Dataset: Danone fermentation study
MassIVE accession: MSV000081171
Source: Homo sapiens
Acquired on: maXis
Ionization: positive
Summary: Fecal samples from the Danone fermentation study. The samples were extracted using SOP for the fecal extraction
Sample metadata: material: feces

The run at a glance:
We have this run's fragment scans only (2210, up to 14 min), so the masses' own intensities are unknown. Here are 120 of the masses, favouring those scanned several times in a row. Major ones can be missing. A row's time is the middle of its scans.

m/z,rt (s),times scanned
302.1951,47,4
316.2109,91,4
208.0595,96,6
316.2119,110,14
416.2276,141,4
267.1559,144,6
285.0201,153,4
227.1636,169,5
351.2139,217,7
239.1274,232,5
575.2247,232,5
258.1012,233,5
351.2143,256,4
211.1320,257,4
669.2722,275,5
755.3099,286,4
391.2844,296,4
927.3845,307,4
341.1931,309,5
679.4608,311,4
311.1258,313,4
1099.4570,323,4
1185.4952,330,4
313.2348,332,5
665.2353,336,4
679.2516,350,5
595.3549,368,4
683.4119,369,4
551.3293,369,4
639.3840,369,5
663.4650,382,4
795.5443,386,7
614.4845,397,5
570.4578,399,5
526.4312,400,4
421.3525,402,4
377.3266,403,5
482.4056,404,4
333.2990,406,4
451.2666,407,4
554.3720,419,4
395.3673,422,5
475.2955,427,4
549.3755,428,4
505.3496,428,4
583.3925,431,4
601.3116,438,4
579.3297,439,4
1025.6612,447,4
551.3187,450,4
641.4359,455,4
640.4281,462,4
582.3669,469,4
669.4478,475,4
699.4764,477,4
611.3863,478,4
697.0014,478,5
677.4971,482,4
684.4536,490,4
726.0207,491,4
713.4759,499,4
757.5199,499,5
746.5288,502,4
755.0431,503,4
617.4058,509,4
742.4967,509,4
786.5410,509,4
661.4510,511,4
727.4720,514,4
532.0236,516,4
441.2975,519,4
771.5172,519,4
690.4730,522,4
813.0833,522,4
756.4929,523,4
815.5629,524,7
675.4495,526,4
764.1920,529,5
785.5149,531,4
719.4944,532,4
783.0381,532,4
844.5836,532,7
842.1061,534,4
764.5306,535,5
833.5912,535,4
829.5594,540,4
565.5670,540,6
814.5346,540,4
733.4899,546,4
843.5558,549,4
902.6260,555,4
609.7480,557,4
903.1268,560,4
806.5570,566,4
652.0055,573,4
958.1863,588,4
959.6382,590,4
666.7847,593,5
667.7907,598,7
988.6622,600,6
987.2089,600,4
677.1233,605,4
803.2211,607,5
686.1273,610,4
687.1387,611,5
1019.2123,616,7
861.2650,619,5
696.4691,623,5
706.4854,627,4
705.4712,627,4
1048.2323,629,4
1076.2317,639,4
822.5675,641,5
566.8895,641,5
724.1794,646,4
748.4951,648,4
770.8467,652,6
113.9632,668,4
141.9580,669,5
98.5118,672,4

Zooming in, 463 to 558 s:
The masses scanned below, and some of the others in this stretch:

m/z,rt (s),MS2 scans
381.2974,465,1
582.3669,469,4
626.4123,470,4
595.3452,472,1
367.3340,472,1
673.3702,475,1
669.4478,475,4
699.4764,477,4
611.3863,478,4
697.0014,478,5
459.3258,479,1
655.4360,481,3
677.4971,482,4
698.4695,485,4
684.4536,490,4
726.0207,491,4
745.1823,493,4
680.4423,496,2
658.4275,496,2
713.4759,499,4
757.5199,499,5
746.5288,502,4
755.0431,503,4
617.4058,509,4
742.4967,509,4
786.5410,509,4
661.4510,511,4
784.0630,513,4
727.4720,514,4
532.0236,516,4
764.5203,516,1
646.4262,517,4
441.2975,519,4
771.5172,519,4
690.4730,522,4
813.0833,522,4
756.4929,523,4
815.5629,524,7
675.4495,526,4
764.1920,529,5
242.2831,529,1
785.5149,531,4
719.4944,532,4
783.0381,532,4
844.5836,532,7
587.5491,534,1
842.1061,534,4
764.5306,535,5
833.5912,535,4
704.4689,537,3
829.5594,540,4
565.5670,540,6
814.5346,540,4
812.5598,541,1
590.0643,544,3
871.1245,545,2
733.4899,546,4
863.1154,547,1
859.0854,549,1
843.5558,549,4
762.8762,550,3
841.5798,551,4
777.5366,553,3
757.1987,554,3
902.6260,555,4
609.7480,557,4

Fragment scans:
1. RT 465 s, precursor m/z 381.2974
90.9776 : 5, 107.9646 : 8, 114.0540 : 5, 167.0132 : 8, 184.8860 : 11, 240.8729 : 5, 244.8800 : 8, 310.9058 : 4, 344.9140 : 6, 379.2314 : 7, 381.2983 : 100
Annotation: Best ion formula, uncertain: C21H42NaO4+. Another ion of the same compound would help confirm this.

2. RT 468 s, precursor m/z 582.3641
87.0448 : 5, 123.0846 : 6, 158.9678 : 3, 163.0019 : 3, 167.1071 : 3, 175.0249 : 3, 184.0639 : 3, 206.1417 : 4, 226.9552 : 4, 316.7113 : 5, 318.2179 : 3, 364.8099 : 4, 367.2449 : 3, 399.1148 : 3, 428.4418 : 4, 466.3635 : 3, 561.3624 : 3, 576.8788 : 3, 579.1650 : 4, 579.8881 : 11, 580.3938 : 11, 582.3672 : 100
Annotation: Low-mass fragments fit 167.1071 C10H15O2+, 87.0448 C4H7O2+.

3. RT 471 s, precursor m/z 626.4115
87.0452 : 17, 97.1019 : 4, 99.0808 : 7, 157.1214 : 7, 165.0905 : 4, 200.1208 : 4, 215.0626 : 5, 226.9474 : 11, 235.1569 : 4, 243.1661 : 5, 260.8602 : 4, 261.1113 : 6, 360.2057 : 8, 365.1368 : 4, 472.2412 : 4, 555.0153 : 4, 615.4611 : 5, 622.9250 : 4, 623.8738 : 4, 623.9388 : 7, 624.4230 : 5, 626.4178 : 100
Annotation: Low-mass fragments fit 99.0808 C6H11O+, 97.1019 C7H13+.

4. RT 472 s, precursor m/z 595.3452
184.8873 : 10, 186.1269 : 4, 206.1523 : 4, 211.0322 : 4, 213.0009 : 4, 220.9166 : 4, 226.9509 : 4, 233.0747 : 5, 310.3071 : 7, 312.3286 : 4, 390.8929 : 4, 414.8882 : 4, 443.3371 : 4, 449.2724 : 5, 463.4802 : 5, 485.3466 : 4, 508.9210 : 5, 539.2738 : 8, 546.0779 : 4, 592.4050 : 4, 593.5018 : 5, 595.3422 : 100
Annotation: Best ion formula, uncertain: C30H52NaO10+. Another ion of the same compound would help confirm this.

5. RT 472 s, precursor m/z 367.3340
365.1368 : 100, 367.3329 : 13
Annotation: The ion is C27H43+. This scan alone may not settle the call. Some main peaks are unassigned, so the spectrum may be mixed.

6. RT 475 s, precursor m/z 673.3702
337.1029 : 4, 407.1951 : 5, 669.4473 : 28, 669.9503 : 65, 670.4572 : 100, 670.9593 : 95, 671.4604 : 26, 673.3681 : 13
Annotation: Best ion formula, uncertain: C39H54NaO8+. Another ion of the same compound would help confirm this. Some main peaks are unassigned, so the spectrum may be mixed.

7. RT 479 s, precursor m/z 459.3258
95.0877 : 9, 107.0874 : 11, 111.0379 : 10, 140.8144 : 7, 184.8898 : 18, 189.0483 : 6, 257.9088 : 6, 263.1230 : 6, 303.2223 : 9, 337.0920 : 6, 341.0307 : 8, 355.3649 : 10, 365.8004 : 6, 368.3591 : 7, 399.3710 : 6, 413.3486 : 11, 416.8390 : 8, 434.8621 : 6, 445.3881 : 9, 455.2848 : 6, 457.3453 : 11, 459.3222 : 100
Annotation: Best ion formula, uncertain: C30H44NaO2+. Another ion of the same compound would help confirm this.

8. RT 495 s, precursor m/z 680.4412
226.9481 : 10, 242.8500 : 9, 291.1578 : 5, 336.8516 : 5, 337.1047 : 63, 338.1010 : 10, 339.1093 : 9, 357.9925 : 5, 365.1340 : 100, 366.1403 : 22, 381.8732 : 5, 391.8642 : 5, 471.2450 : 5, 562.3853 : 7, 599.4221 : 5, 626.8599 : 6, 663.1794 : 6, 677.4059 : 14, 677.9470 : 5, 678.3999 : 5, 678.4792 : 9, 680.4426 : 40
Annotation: Ranked ion formulas (unconfirmed): C34H66NO10S+, score 0.19.

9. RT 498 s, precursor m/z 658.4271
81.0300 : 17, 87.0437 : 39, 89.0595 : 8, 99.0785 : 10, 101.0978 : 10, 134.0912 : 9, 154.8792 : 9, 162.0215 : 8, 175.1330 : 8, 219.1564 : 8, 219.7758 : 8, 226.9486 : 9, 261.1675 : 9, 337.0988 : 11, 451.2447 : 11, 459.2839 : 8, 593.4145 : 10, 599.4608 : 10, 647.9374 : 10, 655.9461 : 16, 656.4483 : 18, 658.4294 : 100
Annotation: Low-mass fragments fit 89.0595 C4H9O2+, 87.0437 C4H7O2+.

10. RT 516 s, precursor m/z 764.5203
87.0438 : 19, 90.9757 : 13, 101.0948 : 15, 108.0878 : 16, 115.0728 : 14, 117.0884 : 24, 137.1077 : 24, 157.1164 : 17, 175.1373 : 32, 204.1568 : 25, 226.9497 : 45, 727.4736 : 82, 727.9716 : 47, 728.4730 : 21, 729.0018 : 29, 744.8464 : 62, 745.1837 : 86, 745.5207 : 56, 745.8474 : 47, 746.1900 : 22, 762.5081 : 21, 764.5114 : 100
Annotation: Low-mass fragments fit 137.1077 C8H13N2+, 87.0438 C4H7O2+.

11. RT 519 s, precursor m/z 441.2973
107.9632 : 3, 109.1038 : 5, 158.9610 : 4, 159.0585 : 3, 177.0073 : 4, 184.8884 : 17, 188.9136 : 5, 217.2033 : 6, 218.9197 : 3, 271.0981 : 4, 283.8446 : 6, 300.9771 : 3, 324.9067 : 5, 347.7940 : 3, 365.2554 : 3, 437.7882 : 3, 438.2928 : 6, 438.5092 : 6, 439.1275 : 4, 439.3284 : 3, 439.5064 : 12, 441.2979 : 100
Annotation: Best ion formula, uncertain: C26H42NaO4+. This scan alone may not settle the call.

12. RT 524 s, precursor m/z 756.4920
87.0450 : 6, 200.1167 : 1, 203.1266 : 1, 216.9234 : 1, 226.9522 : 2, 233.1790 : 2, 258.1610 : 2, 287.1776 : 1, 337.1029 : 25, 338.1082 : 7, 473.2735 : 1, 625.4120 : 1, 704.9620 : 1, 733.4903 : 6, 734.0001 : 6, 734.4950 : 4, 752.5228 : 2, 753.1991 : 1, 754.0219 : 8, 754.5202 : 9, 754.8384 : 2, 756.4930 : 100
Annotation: Best ion formula, uncertain: C40H70NO12+. This scan alone may not settle the call.

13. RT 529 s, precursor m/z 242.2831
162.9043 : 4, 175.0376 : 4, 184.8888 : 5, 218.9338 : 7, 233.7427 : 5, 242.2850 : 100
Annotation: Best ion formula, uncertain: C16H36N+.

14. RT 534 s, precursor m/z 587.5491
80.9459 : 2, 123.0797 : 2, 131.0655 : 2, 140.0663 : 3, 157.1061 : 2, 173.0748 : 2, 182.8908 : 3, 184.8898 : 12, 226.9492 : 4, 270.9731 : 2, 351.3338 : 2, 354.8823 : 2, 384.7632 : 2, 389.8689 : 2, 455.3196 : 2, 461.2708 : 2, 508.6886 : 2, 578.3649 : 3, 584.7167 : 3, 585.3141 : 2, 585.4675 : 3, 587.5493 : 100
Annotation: Best ion formula, uncertain: C36H72N2NaO2+. Another ion of the same compound would help confirm this.

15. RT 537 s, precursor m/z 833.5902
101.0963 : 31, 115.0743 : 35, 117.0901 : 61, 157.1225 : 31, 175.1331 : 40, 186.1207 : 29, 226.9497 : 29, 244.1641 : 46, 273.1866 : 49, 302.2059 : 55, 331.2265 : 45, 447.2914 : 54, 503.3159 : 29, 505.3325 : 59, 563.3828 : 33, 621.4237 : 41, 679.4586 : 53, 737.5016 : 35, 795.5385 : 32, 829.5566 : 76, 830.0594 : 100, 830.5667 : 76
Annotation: Low-mass fragments fit 157.1225 C9H17O2+, 101.0963 C6H13O+.

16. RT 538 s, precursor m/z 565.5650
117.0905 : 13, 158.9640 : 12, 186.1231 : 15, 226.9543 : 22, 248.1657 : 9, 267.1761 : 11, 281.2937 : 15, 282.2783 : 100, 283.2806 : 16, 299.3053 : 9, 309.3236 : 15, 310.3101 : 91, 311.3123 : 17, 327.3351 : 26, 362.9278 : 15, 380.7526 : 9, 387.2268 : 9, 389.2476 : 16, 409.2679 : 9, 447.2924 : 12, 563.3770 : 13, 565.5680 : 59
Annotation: Best ion formula, uncertain: C36H73N2O2+. Estimated probability 0.58.
Peak assignments: 117.0905: C6H13O2+; 281.2937: C18H37N2+; 282.2783: C18H36NO+; 299.3053: C18H39N2O+; 310.3101: C20H40NO+; 327.3351: C20H43N2O+; 565.5680: C36H73N2O2+ precursor
Ranked candidates for C36H72N2O2 [M+H]+: N-[2-(hexadecanoylamino)ethyl]octadecanamide, CCCCCCCCCCCCCCCCCC(=O)NCCNC(=O)CCCCCCCCCCCCCCC, p=20%; N-[4-(hexadecanoylamino)butyl]hexadecanamide, CCCCCCCCCCCCCCCC(=O)NCCCCNC(=O)CCCCCCCCCCCCCCC, p=12%; something else, p=68%

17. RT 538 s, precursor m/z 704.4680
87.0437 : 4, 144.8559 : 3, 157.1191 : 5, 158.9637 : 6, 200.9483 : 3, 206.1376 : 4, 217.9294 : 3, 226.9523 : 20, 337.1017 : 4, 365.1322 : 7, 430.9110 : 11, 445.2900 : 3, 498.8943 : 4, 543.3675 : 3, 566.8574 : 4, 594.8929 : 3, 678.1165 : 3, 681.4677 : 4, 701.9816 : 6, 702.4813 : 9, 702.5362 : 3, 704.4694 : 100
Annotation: Low-mass fragments fit 87.0437 C4H7O2+.

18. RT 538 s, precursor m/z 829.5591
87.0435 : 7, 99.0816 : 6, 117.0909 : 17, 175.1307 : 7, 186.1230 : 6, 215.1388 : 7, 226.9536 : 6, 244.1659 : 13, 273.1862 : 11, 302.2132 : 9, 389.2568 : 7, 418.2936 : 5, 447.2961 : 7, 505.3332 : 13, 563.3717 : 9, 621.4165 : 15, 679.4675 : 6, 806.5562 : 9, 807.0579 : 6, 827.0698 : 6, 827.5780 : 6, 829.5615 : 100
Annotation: Low-mass fragments fit 87.0435 C4H7O2+.

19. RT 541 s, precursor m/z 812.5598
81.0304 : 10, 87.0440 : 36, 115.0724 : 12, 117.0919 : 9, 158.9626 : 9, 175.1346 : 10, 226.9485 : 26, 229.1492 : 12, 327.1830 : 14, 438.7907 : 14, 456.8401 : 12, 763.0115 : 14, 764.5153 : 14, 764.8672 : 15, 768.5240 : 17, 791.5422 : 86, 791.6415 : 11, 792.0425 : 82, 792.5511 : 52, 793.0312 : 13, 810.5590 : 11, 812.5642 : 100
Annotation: Losses from the precursor: HF to 792.5511. Low-mass fragments fit 87.0440 C4H7O2+.

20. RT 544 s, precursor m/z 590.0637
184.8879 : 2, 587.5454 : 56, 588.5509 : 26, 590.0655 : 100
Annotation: Reads as inorganic or metal-containing ion. This scan alone may not settle the call. Estimated probability 0.78.

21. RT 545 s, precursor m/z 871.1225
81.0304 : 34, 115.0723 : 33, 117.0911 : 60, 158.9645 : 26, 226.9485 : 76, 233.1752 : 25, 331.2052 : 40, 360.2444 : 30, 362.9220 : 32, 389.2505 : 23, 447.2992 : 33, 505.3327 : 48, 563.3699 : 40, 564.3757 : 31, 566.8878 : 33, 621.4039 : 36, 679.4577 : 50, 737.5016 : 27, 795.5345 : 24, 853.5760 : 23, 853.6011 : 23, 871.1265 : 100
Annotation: Low-mass fragments fit 117.0911 C6H13O2+.

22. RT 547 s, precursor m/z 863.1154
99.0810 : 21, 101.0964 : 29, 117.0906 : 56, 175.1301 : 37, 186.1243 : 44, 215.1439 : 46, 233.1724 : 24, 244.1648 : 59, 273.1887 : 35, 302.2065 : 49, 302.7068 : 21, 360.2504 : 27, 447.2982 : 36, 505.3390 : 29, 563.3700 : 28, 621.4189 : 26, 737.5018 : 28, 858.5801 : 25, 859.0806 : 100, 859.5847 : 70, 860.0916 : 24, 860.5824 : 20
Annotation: Low-mass fragments fit 101.0964 C6H13O+, 99.0810 C6H11O+.

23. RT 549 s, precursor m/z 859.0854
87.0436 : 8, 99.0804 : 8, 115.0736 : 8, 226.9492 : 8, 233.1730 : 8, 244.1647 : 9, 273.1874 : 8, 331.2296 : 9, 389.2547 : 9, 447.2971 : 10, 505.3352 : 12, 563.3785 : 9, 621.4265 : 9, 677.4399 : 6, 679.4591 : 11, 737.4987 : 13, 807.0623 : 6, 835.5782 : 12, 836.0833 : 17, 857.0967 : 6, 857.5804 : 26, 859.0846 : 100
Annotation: Low-mass fragments fit 99.0804 C6H11O+, 87.0436 C4H7O2+.

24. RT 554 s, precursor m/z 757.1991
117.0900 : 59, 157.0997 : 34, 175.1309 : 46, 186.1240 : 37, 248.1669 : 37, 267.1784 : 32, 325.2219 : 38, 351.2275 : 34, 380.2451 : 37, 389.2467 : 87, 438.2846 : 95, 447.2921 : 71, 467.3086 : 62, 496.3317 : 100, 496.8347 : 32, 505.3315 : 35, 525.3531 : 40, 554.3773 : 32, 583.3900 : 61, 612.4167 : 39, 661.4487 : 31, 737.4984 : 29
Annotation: Unknown.

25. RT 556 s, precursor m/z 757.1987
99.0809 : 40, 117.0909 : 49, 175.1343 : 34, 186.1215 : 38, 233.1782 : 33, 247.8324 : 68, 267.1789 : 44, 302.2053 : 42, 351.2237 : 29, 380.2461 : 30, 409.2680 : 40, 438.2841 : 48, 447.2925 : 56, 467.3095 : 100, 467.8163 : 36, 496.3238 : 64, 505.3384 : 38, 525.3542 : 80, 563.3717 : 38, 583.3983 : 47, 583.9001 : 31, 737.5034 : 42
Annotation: Low-mass fragments fit 99.0809 C6H11O+.

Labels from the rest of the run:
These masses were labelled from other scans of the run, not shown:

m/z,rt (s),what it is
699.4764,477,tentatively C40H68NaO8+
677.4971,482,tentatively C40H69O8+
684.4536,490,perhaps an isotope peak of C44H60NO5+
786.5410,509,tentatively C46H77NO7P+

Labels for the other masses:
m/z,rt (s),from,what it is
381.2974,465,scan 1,tentatively C21H42NaO4+
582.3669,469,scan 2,unknown
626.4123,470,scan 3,unknown
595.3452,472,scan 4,tentatively C30H52NaO10+
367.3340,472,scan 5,probably C27H43+ (the spectrum may be mixed)
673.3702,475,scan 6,tentatively C39H54NaO8+ (the spectrum may be mixed)
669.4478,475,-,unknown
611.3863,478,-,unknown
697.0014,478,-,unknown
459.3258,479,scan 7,tentatively C30H44NaO2+
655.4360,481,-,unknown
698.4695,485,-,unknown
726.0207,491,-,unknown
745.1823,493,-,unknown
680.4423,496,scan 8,unknown
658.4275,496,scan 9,unknown
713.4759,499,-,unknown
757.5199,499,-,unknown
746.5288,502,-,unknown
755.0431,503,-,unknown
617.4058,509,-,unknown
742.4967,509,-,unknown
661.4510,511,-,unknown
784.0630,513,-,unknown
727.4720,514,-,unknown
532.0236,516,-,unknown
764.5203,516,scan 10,unknown
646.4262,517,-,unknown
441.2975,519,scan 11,tentatively C26H42NaO4+
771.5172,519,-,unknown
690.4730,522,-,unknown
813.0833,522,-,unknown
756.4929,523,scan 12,tentatively C40H70NO12+
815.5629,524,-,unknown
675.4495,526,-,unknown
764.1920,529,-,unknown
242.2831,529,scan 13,tentatively C16H36N+
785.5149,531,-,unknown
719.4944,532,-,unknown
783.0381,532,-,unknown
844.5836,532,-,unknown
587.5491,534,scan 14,tentatively C36H72N2NaO2+
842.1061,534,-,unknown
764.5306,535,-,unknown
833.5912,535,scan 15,unknown
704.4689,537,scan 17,unknown
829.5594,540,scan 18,unknown
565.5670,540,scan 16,tentatively C36H73N2O2+
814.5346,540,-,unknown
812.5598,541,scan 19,unknown
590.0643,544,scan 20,probably an inorganic or metal-containing ion
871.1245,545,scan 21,unknown
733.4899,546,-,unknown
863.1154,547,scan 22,unknown
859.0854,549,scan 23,unknown
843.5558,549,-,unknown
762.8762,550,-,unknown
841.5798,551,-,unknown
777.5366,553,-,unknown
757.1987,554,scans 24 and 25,unknown
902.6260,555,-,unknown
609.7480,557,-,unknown